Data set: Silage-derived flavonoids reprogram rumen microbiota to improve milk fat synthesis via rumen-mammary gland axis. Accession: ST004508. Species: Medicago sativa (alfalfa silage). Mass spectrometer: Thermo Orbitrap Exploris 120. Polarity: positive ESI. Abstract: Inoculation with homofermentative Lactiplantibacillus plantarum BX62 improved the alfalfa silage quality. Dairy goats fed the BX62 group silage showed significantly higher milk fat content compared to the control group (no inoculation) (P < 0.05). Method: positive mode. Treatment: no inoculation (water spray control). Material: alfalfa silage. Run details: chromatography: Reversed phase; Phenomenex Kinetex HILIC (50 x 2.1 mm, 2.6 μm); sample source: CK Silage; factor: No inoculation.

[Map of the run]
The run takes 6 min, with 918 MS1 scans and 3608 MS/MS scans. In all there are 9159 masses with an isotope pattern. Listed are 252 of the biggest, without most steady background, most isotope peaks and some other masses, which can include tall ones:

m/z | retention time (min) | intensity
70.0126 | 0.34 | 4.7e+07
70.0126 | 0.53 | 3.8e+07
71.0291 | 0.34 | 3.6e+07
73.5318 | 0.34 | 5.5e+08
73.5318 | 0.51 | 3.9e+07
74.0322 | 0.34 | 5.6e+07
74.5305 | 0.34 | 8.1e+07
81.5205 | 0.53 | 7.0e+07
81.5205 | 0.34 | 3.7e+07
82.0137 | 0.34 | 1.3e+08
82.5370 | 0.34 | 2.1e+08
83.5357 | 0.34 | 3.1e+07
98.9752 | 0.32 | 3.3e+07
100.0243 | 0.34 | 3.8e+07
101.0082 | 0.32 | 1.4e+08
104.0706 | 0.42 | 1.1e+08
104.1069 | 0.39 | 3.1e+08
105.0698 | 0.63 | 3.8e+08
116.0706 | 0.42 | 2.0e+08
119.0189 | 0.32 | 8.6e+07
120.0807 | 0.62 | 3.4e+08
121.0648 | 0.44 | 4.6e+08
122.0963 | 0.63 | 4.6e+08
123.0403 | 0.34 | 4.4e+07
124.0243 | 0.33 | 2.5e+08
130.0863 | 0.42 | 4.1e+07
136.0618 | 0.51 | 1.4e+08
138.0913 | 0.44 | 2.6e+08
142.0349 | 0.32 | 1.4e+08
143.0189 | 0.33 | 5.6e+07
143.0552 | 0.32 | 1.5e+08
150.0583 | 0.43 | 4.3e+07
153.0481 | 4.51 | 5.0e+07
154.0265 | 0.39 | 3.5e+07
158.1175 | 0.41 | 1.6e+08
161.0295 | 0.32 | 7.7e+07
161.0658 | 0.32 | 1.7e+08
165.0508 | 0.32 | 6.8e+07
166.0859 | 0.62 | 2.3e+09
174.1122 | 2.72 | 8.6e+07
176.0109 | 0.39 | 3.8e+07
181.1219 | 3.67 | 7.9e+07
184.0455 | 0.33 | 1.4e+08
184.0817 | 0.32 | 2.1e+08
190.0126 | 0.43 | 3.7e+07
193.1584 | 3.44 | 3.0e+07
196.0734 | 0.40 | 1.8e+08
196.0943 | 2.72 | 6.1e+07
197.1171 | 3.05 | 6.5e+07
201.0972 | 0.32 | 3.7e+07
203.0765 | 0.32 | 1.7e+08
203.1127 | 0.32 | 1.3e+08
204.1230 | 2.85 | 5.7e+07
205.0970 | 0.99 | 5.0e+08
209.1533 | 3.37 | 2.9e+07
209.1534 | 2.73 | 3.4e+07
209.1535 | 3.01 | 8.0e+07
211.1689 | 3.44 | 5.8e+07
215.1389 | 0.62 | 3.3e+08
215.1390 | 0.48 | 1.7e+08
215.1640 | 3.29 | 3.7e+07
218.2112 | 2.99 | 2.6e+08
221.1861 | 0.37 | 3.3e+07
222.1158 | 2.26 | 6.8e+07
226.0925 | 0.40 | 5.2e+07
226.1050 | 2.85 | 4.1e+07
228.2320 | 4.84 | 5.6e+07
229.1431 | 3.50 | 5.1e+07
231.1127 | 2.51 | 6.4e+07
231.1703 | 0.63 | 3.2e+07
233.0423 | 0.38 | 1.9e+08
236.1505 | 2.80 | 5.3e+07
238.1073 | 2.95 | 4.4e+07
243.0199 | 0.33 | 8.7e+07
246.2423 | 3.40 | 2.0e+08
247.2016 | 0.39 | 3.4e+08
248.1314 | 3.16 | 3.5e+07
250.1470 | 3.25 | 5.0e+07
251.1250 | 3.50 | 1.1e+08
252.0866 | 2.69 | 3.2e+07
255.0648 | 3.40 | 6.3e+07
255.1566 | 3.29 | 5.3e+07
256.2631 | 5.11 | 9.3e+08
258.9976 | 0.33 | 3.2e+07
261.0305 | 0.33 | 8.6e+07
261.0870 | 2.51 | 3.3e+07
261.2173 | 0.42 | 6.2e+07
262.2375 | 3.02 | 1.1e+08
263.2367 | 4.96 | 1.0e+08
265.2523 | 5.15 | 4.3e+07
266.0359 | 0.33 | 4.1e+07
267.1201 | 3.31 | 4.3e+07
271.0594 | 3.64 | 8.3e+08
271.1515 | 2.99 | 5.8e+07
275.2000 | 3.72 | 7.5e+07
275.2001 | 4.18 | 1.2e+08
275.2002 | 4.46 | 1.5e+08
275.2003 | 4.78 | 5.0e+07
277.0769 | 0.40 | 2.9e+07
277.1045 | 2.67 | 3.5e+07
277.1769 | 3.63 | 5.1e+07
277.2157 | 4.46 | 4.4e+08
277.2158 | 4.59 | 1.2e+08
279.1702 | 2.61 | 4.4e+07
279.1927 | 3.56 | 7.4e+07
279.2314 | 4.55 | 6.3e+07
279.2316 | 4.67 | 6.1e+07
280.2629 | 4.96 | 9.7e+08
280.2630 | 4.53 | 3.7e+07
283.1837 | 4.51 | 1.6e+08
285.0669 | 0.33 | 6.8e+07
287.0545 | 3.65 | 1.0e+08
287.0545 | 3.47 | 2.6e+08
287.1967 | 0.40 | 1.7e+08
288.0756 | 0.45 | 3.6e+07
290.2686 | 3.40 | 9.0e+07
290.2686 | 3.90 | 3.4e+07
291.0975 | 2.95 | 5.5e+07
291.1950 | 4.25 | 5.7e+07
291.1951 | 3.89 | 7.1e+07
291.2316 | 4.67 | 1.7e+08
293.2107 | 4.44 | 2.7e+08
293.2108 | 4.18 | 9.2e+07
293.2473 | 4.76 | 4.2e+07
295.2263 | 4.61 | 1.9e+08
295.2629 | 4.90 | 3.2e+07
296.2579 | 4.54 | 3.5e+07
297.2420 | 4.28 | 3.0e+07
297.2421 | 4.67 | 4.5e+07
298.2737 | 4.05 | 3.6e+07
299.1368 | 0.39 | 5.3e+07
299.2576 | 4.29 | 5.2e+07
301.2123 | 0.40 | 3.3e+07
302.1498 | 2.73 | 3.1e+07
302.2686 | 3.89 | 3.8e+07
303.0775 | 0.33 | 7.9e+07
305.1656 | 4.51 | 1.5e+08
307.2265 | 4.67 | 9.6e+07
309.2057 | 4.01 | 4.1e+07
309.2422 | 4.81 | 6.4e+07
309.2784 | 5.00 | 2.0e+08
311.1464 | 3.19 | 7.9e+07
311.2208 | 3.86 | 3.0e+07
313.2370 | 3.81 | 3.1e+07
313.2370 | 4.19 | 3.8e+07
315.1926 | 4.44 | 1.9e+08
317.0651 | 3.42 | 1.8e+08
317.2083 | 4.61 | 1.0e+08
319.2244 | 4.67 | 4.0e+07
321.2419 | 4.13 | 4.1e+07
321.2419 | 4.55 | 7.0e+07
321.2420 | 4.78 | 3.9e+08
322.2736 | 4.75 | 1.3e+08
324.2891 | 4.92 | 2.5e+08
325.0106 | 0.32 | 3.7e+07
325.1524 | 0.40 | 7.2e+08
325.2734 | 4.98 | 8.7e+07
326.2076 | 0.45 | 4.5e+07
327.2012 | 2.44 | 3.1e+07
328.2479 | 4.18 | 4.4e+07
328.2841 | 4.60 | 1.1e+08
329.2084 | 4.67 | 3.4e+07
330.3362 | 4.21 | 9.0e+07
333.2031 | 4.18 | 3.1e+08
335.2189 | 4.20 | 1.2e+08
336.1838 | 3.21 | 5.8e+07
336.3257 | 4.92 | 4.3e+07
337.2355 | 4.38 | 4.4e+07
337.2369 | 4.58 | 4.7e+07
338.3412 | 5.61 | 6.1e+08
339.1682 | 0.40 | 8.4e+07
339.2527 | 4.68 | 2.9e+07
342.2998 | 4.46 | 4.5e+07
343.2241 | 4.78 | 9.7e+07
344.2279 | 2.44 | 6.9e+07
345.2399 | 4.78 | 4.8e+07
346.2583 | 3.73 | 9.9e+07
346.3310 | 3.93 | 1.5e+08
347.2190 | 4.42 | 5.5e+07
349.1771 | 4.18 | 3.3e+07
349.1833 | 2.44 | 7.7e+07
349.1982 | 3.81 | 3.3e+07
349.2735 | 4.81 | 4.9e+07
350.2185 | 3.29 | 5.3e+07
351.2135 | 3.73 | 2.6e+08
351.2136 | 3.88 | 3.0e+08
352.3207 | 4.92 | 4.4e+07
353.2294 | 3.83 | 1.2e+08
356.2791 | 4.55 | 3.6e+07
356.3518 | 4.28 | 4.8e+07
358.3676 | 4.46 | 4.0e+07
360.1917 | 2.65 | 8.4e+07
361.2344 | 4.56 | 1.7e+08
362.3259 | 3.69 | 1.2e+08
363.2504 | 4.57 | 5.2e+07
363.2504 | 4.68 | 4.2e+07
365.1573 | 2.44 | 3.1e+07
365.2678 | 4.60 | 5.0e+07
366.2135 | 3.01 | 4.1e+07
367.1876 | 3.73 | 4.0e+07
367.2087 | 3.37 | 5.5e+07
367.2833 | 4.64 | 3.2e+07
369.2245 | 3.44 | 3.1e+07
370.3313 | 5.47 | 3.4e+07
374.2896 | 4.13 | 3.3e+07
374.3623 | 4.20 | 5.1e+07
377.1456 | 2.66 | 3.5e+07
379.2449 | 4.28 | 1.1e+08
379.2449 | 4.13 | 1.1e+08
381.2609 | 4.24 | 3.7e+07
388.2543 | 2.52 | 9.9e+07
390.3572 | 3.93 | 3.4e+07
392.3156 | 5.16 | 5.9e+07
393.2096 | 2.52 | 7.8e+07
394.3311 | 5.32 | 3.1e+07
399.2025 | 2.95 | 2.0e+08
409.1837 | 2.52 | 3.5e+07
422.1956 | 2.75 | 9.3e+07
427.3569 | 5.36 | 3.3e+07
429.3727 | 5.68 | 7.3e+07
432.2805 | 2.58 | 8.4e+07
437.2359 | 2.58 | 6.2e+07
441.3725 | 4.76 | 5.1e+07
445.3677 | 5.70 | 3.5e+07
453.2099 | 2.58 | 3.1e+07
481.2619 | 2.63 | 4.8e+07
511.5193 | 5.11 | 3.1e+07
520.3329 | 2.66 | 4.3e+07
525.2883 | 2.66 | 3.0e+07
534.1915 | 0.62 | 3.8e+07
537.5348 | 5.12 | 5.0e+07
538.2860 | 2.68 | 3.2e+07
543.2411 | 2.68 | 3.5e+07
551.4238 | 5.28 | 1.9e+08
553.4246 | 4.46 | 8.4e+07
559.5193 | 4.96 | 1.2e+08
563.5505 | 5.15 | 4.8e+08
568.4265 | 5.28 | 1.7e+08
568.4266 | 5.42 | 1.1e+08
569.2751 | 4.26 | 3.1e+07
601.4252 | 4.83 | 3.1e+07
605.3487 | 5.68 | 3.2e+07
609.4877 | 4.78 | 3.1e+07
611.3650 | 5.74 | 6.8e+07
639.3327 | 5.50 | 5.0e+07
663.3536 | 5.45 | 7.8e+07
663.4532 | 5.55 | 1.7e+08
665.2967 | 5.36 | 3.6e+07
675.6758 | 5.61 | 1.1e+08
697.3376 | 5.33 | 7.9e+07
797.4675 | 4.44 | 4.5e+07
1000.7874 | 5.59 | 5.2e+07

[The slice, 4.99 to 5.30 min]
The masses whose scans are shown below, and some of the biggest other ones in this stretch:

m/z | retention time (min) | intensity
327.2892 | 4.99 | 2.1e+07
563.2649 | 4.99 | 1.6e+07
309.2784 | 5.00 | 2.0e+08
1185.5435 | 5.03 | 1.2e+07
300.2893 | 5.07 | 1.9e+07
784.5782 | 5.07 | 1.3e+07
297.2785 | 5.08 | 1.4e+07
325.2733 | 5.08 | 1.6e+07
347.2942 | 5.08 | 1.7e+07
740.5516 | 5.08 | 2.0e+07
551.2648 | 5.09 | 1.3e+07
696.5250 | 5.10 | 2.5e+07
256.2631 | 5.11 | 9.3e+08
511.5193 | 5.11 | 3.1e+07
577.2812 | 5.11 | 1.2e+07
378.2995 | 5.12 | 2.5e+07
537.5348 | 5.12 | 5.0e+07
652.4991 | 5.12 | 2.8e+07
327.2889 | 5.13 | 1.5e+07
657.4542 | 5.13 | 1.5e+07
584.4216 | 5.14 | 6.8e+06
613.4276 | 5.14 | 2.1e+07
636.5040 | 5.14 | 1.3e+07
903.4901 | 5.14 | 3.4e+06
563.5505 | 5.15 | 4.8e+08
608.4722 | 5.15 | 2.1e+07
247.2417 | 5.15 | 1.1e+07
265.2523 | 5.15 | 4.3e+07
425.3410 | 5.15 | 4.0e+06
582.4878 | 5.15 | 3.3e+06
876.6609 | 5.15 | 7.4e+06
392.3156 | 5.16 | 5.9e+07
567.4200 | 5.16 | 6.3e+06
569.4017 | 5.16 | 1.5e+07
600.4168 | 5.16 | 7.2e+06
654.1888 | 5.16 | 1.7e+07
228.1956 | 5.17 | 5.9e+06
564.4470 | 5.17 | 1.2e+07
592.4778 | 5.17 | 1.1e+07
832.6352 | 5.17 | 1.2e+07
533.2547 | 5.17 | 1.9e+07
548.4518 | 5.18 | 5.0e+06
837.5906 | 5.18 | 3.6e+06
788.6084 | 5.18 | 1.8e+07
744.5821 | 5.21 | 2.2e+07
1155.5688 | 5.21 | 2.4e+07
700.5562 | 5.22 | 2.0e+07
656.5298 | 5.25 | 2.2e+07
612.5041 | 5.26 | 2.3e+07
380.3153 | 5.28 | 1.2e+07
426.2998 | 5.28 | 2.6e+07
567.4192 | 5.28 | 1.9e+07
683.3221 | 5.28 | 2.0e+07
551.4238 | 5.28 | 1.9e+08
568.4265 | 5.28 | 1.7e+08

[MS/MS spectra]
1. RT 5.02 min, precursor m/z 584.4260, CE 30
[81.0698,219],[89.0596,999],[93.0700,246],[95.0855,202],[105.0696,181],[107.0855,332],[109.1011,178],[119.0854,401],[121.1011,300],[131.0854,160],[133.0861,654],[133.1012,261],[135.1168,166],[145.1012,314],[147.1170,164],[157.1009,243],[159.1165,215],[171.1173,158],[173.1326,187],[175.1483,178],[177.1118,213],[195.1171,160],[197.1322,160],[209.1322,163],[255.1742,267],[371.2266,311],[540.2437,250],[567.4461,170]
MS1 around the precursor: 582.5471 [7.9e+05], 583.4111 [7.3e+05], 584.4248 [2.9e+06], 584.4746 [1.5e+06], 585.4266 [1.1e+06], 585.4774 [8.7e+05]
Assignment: Small ions: 173.1326 C13H17+, 171.1173 C13H15+, 159.1165 C12H15+, 157.1009 C12H13+, 147.1170 C11H15+, 145.1012 C11H13+, 135.1168 C10H15+, 133.1012 C10H13+, 133.0861 C6H13O3+, 131.0854 C10H11+, 121.1011 C9H13+, 119.0854 C9H11+, 109.1011 C8H13+, 107.0855 C8H11+, 105.0696 C8H9+, 95.0855 C7H11+, 93.0700 C7H9+, 89.0596 C4H9O2+, 81.0698 C6H9+. Commonly read as 133.0861 (polyethylene glycol unit), 89.0596 (polyethylene glycol unit), though other structures fit. Candidate ion formulas, none certain: C31H58N3O7+, score 0.18. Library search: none.

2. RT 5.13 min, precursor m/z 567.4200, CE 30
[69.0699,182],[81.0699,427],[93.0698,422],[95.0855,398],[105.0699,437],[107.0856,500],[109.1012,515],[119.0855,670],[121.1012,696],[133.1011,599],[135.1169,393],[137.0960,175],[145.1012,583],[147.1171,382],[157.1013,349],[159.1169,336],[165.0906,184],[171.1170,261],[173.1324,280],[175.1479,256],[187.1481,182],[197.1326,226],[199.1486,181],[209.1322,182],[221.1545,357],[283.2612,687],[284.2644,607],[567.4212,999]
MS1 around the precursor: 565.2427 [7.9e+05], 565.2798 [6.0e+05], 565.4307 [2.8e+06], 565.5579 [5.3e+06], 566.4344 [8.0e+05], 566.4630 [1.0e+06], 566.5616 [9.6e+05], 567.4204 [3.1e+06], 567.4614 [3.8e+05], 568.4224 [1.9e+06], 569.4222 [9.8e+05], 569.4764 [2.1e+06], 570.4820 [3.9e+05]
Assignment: C40H55O2+; most likely C40H54O2 as [M+H]+. No structure assigned. Estimated probability 0.83. Likely class: Prenol lipids.
Chance of each structure for C40H54O2 [M+H]+: Diatoxanthin, CC(C#CC1=C(C)CC(O)CC1(C)C)=CC=CC(C)=CC=CC=C(C)C=CC=C(C)C=CC1=C(C)CC(O)CC1(C)C, p=0.11; other, p=0.89
Peak formulas, by exact mass: 567.4212 = C40H55O2+ precursor; 221.1545 = C14H21O2+; 209.1322 = C16H17+; 199.1486 = C15H19+; 197.1326 = C15H17+; 187.1481 = C14H19+; 175.1479 = C13H19+; 173.1324 = C13H17+; 171.1170 = C13H15+; 165.0906 = C10H13O2+; 159.1169 = C12H15+; 157.1013 = C12H13+; 147.1171 = C11H15+; 145.1012 = C11H13+; 137.0960 = C9H13O+; 135.1169 = C10H15+; 133.1011 = C10H13+; 121.1012 = C9H13+; 119.0855 = C9H11+; 109.1012 = C8H13+; 107.0856 = C8H11+; 105.0699 = C8H9+; 95.0855 = C7H11+; 93.0698 = C7H9+; 81.0699 = C6H9+; 69.0699 = C5H9+

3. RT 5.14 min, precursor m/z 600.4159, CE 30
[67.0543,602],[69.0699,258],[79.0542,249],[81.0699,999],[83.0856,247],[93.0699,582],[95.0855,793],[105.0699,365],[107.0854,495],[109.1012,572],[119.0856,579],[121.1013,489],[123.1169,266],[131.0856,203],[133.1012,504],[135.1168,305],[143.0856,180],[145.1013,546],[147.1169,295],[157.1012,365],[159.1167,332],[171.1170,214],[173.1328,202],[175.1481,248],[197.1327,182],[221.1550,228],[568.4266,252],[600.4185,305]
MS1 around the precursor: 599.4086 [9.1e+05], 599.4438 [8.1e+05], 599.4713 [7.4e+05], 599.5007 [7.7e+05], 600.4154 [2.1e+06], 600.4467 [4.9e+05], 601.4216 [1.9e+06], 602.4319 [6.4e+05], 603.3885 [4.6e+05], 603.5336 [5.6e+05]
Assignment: Small ions: 173.1328 C13H17+, 171.1170 C13H15+, 159.1167 C12H15+, 157.1012 C12H13+, 147.1169 C11H15+, 145.1013 C11H13+, 143.0856 C11H11+, 135.1168 C10H15+, 133.1012 C10H13+, 131.0856 C10H11+, 123.1169 C9H15+, 121.1013 C9H13+, 119.0856 C9H11+, 109.1012 C8H13+, 107.0854 C8H11+, 105.0699 C8H9+, 95.0855 C7H11+, 93.0699 C7H9+, 83.0856 C6H11+, 81.0699 C6H9+, 79.0542 C6H7+, 69.0699 C5H9+, 67.0543 C5H7+. No confident formula. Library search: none.

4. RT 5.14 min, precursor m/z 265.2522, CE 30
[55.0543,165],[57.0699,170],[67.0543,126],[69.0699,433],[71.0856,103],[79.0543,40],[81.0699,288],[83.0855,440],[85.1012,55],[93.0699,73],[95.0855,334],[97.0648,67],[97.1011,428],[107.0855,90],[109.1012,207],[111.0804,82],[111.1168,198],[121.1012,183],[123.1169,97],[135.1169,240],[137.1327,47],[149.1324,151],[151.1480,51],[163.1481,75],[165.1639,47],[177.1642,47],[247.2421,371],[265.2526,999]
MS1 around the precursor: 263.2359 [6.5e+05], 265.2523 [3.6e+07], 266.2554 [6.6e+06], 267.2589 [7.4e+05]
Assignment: The ion is C18H33O+. Estimated probability 1.00.
Peak formulas, by exact mass: 265.2526 = C18H33O+ precursor; 247.2421 = C18H31+ (loss of H2O); 177.1642 = C13H21+ (loss of C5H12O); 165.1639 = C12H21+; 163.1481 = C12H19+; 151.1480 = C11H19+; 149.1324 = C11H17+; 137.1327 = C10H17+; 135.1169 = C10H15+; 123.1169 = C9H15+; 121.1012 = C9H13+; 111.1168 = C8H15+; 111.0804 = C7H11O+; 109.1012 = C8H13+; 107.0855 = C8H11+; 97.1011 = C7H13+; 97.0648 = C6H9O+; 95.0855 = C7H11+; 93.0699 = C7H9+; 85.1012 = C6H13+; 83.0855 = C6H11+; 81.0699 = C6H9+; 79.0543 = C6H7+; 71.0856 = C5H11+; 69.0699 = C5H9+; 67.0543 = C5H7+; 57.0699 = C4H9+; 55.0543 = C4H7+

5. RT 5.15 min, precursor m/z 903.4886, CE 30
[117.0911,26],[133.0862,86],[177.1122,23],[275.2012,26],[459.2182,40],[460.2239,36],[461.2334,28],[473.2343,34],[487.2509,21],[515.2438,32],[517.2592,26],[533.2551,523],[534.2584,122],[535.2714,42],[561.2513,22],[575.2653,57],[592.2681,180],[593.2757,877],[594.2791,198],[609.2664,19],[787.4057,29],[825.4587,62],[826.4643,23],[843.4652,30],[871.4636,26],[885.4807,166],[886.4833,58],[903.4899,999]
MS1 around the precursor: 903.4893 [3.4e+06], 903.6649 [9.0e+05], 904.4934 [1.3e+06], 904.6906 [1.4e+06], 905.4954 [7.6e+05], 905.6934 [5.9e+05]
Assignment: Precursor loses H2O to 885.4807. Small ions: 133.0862 C6H13O3+. No confident formula. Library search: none.

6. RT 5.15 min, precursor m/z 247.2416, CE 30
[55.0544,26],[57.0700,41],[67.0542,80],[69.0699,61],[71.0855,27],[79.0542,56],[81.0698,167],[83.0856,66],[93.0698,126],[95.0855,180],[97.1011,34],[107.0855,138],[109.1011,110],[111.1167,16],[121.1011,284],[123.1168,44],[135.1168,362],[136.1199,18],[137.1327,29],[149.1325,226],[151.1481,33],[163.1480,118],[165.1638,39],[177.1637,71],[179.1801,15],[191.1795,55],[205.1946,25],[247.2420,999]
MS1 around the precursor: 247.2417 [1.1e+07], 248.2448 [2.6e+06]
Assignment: Appears at about the same time as scan 4, whose fragments include this mass, so it may be a piece formed before the scan. Going by this scan only: The ion is C18H31+. Estimated probability 1.00.
Peak formulas, by exact mass: 247.2420 = C18H31+ precursor; 205.1946 = C15H25+ (loss of C3H6); 191.1795 = C14H23+ (loss of C4H8); 179.1801 = C13H23+ (loss of C5H8); 177.1637 = C13H21+ (loss of C5H10); 165.1638 = C12H21+ (loss of C6H10); 163.1480 = C12H19+ (loss of C6H12); 151.1481 = C11H19+ (loss of C7H12); 149.1325 = C11H17+ (loss of C7H14); 137.1327 = C10H17+; 135.1168 = C10H15+; 123.1168 = C9H15+; 121.1011 = C9H13+; 111.1167 = C8H15+; 109.1011 = C8H13+; 107.0855 = C8H11+; 97.1011 = C7H13+; 95.0855 = C7H11+; 93.0698 = C7H9+; 83.0856 = C6H11+; 81.0698 = C6H9+; 79.0542 = C6H7+; 71.0855 = C5H11+; 69.0699 = C5H9+; 67.0542 = C5H7+; 57.0700 = C4H9+; 55.0544 = C4H7+

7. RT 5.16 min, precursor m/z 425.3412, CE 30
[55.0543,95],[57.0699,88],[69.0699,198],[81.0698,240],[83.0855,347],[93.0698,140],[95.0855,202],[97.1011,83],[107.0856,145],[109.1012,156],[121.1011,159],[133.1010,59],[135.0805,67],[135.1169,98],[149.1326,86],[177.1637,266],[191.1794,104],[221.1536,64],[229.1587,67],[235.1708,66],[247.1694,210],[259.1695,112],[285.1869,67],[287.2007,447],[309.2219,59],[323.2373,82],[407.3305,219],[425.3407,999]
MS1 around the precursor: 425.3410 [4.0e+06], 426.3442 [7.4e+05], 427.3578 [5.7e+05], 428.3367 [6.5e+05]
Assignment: The ion is C29H45O2+. Estimated probability 0.99.
Peak formulas, by exact mass: 425.3407 = C29H45O2+ precursor; 407.3305 = C29H43O+ (loss of H2O); 323.2373 = C23H31O+; 309.2219 = C22H29O+; 287.2007 = C19H27O2+; 259.1695 = C17H23O2+; 247.1694 = C16H23O2+; 229.1587 = C16H21O+; 221.1536 = C14H21O2+; 191.1794 = C14H23+; 177.1637 = C13H21+; 149.1326 = C11H17+; 135.1169 = C10H15+; 135.0805 = C9H11O+; 133.1010 = C10H13+; 121.1011 = C9H13+; 109.1012 = C8H13+; 107.0856 = C8H11+; 97.1011 = C7H13+; 95.0855 = C7H11+; 93.0698 = C7H9+; 83.0855 = C6H11+; 81.0698 = C6H9+; 69.0699 = C5H9+; 57.0699 = C4H9+; 55.0543 = C4H7+

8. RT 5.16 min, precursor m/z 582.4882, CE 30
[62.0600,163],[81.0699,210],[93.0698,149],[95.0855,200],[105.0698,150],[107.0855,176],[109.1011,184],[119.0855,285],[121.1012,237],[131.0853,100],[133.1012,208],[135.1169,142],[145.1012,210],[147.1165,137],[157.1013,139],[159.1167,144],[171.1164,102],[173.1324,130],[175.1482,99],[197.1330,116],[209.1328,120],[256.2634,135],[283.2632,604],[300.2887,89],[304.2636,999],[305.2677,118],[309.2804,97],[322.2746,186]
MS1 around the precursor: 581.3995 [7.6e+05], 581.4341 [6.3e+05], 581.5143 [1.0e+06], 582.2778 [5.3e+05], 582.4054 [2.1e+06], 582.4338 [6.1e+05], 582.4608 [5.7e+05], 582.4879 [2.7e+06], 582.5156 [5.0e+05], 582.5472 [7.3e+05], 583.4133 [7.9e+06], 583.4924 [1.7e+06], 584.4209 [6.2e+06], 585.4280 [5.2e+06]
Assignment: Candidate ion formulas, none certain: C38H64NO3+, score 0.89. Assuming C38H64NO3+: fragment formulas: 322.2746 C20H36NO2+, 304.2636 C20H34NO+, 300.2887 C18H38NO2+, 283.2632 C18H35O2+, 256.2634 C16H34NO+, 209.1328 C16H17+, 197.1330 C15H17+, 175.1482 C13H19+, 173.1324 C13H17+, 171.1164 C13H15+, 159.1167 C12H15+, 157.1013 C12H13+, 147.1165 C11H15+, 145.1012 C11H13+, 135.1169 C10H15+, 133.1012 C10H13+, 131.0853 C10H11+, 121.1012 C9H13+, 119.0855 C9H11+, 109.1011 C8H13+, 107.0855 C8H11+, 105.0698 C8H9+, 95.0855 C7H11+, 93.0698 C7H9+, 81.0699 C6H9+, 62.0600 C2H8NO+. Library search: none. The spectrum may be mixed.

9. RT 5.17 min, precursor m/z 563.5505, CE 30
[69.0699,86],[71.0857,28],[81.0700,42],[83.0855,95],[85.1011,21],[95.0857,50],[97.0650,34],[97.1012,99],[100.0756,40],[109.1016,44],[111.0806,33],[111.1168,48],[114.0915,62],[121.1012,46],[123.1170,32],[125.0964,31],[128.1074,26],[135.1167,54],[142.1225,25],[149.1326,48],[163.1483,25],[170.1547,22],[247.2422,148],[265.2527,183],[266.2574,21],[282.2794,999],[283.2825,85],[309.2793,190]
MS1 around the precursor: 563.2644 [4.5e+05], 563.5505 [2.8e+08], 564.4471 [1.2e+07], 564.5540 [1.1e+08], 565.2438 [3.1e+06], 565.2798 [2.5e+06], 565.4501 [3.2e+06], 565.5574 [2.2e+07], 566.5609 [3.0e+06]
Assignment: The ion is C36H71N2O2+. Estimated probability 1.00. Likely class: Fatty Acyls.
Peak formulas, by exact mass: 309.2793 = C20H37O2+; 282.2794 = C18H36NO+; 265.2527 = C18H33O+; 247.2422 = C18H31+; 149.1326 = C11H17+; 135.1167 = C10H15+; 121.1012 = C9H13+; 114.0915 = C6H12NO+; 111.1168 = C8H15+; 109.1016 = C8H13+; 100.0756 = C5H10NO+; 97.1012 = C7H13+; 95.0857 = C7H11+; 83.0855 = C6H11+; 81.0700 = C6H9+; 69.0699 = C5H9+

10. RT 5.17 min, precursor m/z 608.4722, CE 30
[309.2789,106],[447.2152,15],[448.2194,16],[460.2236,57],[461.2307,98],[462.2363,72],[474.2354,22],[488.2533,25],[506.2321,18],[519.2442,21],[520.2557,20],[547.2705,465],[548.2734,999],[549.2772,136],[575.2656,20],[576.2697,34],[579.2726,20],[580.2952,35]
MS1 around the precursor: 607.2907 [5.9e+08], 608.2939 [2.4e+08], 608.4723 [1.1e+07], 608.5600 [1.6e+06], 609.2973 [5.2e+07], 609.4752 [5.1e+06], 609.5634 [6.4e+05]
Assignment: Tentative composition C32H66NO9+. This ion alone may not settle the call. The spectrum may be mixed.

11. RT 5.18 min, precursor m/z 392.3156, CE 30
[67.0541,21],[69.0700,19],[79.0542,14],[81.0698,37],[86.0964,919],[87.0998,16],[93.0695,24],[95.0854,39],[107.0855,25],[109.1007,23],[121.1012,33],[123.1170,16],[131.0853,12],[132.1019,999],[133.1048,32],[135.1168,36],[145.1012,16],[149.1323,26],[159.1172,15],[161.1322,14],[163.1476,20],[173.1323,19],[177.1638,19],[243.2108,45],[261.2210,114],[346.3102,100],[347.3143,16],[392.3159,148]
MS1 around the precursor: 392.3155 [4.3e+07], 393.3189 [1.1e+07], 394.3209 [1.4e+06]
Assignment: [M+H]+ of FA 18:3 amide of leucine, C24H41NO3; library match, given at the level the spectrum supports.
Peak formulas, by exact mass: 392.3159 = C24H42NO3+ precursor; 346.3102 = C23H40NO+ (loss of CH2O2); 261.2210 = C18H29O+; 243.2108 = C18H27+; 177.1638 = C13H21+; 173.1323 = C13H17+; 163.1476 = C12H19+; 161.1322 = C12H17+; 159.1172 = C12H15+; 149.1323 = C11H17+; 145.1012 = C11H13+; 135.1168 = C10H15+; 132.1019 = C6H14NO2+; 131.0853 = C10H11+; 123.1170 = C9H15+; 121.1012 = C9H13+; 109.1007 = C8H13+; 107.0855 = C8H11+; 95.0854 = C7H11+; 93.0695 = C7H9+; 86.0964 = C5H12N+; 81.0698 = C6H9+; 79.0542 = C6H7+

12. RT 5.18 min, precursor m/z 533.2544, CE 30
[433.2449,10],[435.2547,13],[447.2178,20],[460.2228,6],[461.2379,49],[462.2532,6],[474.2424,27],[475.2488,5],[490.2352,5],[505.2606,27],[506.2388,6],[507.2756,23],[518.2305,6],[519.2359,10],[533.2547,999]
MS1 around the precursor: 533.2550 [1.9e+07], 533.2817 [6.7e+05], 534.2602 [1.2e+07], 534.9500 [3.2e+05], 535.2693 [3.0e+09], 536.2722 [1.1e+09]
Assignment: Tentative composition C33H33N4O3+. This ion alone may not settle the call.

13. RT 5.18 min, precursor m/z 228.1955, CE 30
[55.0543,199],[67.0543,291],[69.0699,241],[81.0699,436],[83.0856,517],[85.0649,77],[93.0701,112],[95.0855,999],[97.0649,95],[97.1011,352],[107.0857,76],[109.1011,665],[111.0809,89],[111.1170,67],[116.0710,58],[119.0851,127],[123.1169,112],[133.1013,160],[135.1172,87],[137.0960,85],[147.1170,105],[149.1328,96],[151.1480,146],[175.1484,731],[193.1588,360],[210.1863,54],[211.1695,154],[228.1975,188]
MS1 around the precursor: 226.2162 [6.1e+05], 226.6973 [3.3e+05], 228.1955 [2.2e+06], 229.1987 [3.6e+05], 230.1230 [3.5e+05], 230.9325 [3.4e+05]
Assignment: The ion is C13H26NO2+. Estimated probability 1.00. Likely class: Fatty Acyls.
Peak formulas, by exact mass: 228.1975 = C13H26NO2+ precursor; 211.1695 = C13H23O2+ (loss of NH3); 193.1588 = C13H21O+ (loss of H2O + NH3); 175.1484 = C13H19+ (loss of 2 H2O + NH3); 151.1480 = C11H19+ (loss of C2H7NO2); 149.1328 = C11H17+; 147.1170 = C11H15+; 135.1172 = C10H15+; 133.1013 = C10H13+; 123.1169 = C9H15+; 119.0851 = C9H11+; 116.0710 = C5H10NO2+; 111.1170 = C8H15+; 111.0809 = C7H11O+; 109.1011 = C8H13+; 107.0857 = C8H11+; 97.1011 = C7H13+; 97.0649 = C6H9O+; 95.0855 = C7H11+; 93.0701 = C7H9+; 85.0649 = C5H9O+; 83.0856 = C6H11+; 81.0699 = C6H9+; 69.0699 = C5H9+; 67.0543 = C5H7+; 55.0543 = C4H7+

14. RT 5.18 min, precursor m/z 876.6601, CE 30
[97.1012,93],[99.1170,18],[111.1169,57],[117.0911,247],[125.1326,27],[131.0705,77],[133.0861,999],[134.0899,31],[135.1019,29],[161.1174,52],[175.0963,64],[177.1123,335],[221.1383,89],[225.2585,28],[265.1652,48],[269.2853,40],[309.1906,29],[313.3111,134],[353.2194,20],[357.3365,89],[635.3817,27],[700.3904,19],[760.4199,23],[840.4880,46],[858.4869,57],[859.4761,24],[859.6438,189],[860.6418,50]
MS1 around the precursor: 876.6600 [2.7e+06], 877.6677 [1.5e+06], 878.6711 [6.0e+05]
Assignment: Tentatively CCCCCCCCCCCCCCCCOCCOCCOCCOCCOCCOCCOCCOCCOCCOCCOCCOCCOCCOCCO or a related isomer (C44H90O15, [M+NH4]+). Estimated probability 0.51.
Chance of each structure for C44H90O15 [M+NH4]+: CCCCCCCCCCCCCCCCOCCOCCOCCOCCOCCOCCOCCOCCOCCOCCOCCOCCOCCOCCO, p=0.33; other, p=0.67
Peak formulas, by exact mass: 357.3365 = C22H45O3+; 313.3111 = C20H41O2+; 265.1652 = C12H25O6+; 221.1383 = C10H21O5+; 177.1123 = C8H17O4+; 175.0963 = C8H15O4+; 161.1174 = C8H17O3+; 133.0861 = C6H13O3+; 131.0705 = C6H11O3+; 117.0911 = C6H13O2+; 111.1169 = C8H15+; 97.1012 = C7H13+

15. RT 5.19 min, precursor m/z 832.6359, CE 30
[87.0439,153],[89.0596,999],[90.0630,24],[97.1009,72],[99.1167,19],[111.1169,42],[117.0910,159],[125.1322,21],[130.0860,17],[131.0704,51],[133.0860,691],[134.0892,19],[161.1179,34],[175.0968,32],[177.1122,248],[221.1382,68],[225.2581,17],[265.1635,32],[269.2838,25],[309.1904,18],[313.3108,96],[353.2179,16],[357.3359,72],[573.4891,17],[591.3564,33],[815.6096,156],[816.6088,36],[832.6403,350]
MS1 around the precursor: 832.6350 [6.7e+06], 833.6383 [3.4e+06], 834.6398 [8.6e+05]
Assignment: C42H90NO14+; most likely C42H86O14 as [M+NH4]+. No structure assigned. Estimated probability 0.95.
Peak formulas, by exact mass: 832.6403 = C42H90NO14+ precursor; 815.6096 = C42H87O14+ (loss of NH3); 357.3359 = C22H45O3+; 313.3108 = C20H41O2+; 221.1382 = C10H21O5+; 177.1122 = C8H17O4+; 133.0860 = C6H13O3+; 131.0704 = C6H11O3+; 117.0910 = C6H13O2+; 111.1169 = C8H15+; 97.1009 = C7H13+; 89.0596 = C4H9O2+; 87.0439 = C4H7O2+

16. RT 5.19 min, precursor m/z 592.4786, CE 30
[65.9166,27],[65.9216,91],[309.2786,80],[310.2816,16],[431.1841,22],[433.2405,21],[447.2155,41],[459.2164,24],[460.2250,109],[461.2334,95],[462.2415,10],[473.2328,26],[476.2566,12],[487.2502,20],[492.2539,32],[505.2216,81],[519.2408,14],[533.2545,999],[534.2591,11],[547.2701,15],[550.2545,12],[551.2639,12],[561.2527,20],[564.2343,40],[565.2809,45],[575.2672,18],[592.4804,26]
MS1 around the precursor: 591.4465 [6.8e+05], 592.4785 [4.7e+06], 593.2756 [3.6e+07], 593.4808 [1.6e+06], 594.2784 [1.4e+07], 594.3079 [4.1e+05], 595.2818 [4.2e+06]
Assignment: Tentative composition C32H66NO8+. This ion alone may not settle the call. Some main peaks are unassigned, so the spectrum may be mixed. The spectrum may be mixed.

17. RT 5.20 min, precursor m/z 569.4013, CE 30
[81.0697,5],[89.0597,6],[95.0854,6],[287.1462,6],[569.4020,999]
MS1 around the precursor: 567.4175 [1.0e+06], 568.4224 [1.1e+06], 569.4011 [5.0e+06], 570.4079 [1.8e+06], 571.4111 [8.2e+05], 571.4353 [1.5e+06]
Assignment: Tentatively CCCCCCCCC=CCCCCCCCC(=O)OCCOCCOCCOCCOCCOCCO or a related isomer (C30H58O8, [M+Na]+). This ion alone may not settle the call. Estimated probability 0.69.
Peak formulas, by exact mass: 569.4020 = C30H58NaO8+ precursor; 287.1462 = C12H24NaO6+; 95.0854 = C7H11+; 81.0697 = C6H9+

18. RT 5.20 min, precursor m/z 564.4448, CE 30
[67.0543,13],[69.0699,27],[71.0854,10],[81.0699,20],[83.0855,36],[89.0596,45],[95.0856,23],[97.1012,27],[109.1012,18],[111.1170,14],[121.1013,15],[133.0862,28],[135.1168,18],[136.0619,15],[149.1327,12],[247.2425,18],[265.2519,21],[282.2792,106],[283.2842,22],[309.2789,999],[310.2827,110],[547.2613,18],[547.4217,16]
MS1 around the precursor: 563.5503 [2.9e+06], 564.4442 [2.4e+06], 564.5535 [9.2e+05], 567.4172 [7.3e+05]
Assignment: Comes out with scan 17, and together they fit one molecule, C30H58O8, as [M+Na]+ there and [M+NH4]+ here. Tentatively CCCCCCCCC=CCCCCCCCC(=O)OCCOCCOCCOCCOCCOCCO or a related isomer (C30H58O8, [M+NH4]+). Estimated probability 0.67. Likely class: Fatty Acyls.
Peak formulas, by exact mass: 309.2789 = C20H37O2+; 282.2792 = C18H36NO+

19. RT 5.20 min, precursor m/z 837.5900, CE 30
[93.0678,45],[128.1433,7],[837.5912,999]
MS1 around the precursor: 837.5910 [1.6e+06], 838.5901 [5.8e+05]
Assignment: Elutes with scan 15, and together they fit one molecule, C42H86O14, as [M+NH4]+ there and [M+Na]+ here. The ion is then C42H86NaO14+.

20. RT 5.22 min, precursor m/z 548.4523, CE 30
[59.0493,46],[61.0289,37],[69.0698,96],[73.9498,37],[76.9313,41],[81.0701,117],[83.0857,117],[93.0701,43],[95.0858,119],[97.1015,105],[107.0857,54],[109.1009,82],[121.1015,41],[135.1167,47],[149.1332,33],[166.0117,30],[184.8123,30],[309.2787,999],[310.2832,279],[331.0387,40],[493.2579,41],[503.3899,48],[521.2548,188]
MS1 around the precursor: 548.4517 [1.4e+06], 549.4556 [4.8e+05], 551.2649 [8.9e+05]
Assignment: C30H62NO7+; most likely C30H58O7 as [M+NH4]+. No structure assigned. Some main peaks are unassigned, so the spectrum may be mixed.

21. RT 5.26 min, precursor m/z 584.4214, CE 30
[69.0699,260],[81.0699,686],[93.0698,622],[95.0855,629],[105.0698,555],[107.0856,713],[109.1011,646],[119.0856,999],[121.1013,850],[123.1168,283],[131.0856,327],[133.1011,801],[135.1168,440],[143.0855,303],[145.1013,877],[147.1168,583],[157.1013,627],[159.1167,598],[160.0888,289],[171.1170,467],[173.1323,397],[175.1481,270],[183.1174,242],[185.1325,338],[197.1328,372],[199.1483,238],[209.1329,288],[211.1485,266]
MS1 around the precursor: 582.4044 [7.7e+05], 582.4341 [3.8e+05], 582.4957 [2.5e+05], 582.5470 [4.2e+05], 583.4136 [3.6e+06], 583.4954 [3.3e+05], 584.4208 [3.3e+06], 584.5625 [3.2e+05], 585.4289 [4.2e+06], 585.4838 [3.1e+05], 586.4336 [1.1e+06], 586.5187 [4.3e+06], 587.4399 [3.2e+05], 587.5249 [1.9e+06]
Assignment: Small ions: 173.1323 C13H17+, 171.1170 C13H15+, 159.1167 C12H15+, 157.1013 C12H13+, 147.1168 C11H15+, 145.1013 C11H13+, 143.0855 C11H11+, 135.1168 C10H15+, 133.1011 C10H13+, 131.0856 C10H11+, 123.1168 C9H15+, 121.1013 C9H13+, 119.0856 C9H11+, 109.1011 C8H13+, 107.0856 C8H11+, 105.0698 C8H9+, 95.0855 C7H11+, 93.0698 C7H9+, 81.0699 C6H9+, 69.0699 C5H9+. No confident formula. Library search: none.

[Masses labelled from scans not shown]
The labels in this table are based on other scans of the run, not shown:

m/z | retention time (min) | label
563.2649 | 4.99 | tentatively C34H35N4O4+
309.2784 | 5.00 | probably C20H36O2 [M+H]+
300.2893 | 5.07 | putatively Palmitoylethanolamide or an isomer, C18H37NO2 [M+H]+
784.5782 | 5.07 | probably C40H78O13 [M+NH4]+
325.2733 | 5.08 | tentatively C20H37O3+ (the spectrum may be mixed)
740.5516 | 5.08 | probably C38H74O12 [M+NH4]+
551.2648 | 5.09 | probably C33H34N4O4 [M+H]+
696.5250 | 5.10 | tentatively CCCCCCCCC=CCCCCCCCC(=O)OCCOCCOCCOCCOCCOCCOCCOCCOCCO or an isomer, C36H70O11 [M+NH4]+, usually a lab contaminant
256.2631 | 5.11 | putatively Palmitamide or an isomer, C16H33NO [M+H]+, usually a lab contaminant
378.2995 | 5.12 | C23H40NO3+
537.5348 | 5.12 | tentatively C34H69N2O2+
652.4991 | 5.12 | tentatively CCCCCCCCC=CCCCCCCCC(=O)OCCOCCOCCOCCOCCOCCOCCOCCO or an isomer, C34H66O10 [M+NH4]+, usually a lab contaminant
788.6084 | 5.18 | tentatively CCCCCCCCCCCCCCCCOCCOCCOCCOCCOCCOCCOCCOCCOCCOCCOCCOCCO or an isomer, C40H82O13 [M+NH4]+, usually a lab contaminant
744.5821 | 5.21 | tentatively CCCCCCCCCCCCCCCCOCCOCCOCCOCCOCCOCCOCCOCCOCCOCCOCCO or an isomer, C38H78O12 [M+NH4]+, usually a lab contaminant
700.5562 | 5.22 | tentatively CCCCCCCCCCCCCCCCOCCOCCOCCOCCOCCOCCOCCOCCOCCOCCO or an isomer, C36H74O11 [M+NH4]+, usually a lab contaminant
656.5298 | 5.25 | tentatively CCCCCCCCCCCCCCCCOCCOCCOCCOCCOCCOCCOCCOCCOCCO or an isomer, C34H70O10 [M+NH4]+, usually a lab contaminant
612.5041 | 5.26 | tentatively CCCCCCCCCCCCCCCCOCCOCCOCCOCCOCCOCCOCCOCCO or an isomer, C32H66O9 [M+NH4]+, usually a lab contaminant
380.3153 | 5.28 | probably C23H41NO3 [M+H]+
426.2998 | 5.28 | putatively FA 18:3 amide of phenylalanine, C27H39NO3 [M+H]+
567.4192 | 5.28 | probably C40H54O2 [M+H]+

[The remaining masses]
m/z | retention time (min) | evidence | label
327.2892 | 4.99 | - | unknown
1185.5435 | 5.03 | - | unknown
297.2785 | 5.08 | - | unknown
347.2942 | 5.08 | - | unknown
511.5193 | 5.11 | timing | probably [2M+H]+ of the molecule that gives 256.2631 (putatively Palmitamide or an isomer), usually a lab contaminant
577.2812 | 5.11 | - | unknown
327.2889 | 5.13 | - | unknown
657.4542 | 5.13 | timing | probably [M+Na]+ of the molecule that gives 652.4991 (C34H66O10), usually a lab contaminant
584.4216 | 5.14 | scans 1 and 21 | unknown
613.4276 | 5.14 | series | probably a PEG-type polymer or detergent, in a series with steps of C2H4O
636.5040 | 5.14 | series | probably a PEG-type polymer or detergent, in a series with steps of C2H4O
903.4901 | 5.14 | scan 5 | unknown
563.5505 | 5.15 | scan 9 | C36H71N2O2+
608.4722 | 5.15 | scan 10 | tentatively C32H66NO9+ (the spectrum may be mixed)
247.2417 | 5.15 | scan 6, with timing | C18H31+, probably an in-source fragment of the molecule that gives 563.5505 (C36H71N2O2+)
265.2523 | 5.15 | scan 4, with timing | C18H33O+, probably an in-source fragment of the molecule that gives 563.5505 (C36H71N2O2+)
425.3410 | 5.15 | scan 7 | C29H45O2+
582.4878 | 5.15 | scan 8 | unknown
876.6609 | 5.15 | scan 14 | tentatively CCCCCCCCCCCCCCCCOCCOCCOCCOCCOCCOCCOCCOCCOCCOCCOCCOCCOCCOCCO or an isomer, C44H90O15 [M+NH4]+, usually a lab contaminant
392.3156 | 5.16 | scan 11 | putatively FA 18:3 amide of leucine, C24H41NO3 [M+H]+
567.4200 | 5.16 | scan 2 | probably C40H54O2 [M+H]+
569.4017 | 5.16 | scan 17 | tentatively CCCCCCCCC=CCCCCCCCC(=O)OCCOCCOCCOCCOCCOCCO or an isomer, C30H58O8 [M+Na]+, usually a lab contaminant
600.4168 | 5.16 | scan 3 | unknown
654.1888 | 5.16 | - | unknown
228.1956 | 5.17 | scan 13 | C13H26NO2+
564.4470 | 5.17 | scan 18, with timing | probably [M+NH4]+ of the molecule that gives 569.4017 (tentatively CCCCCCCCC=CCCCCCCCC(=O)OCCOCCOCCOCCOCCOCCO or an isomer), usually a lab contaminant
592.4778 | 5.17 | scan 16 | tentatively C32H66NO8+ (the spectrum may be mixed), in a PEG-type series, so probably a contaminant
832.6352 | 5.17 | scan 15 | probably C42H86O14 [M+NH4]+, in a PEG-type series, so probably a contaminant
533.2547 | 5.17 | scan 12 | tentatively C33H33N4O3+
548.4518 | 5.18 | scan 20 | probably C30H58O7 [M+NH4]+ (the spectrum may be mixed), in a PEG-type series, so probably a contaminant
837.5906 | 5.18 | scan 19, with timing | probably [M+Na]+ of the molecule that gives 832.6352 (C42H86O14), in a PEG-type series, so probably a contaminant
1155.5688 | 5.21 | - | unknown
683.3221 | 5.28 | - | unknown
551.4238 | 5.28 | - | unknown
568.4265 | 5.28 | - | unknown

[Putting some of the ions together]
- At 5.11 min, 2 masses probably come from one molecule, putatively Palmitamide or an isomer (C16H33NO), usually a lab contaminant: 256.2631 [M+H]+ and 511.5193 [2M+H]+.
- At 5.12 min, 2 masses probably come from one molecule, tentatively CCCCCCCCC=CCCCCCCCC(=O)OCCOCCOCCOCCOCCOCCOCCOCCO or an isomer (C34H66O10), usually a lab contaminant: 652.4991 [M+NH4]+ and 657.4542 [M+Na]+.
- At 5.16 min, 2 masses probably come from one molecule, tentatively CCCCCCCCC=CCCCCCCCC(=O)OCCOCCOCCOCCOCCOCCO or an isomer (C30H58O8), usually a lab contaminant: 569.4017 [M+Na]+ and 564.4470 [M+NH4]+.
- At 5.17 min, 2 masses probably come from one molecule, C42H86O14, in a PEG-type series, so probably a contaminant: 832.6352 [M+NH4]+ and 837.5906 [M+Na]+.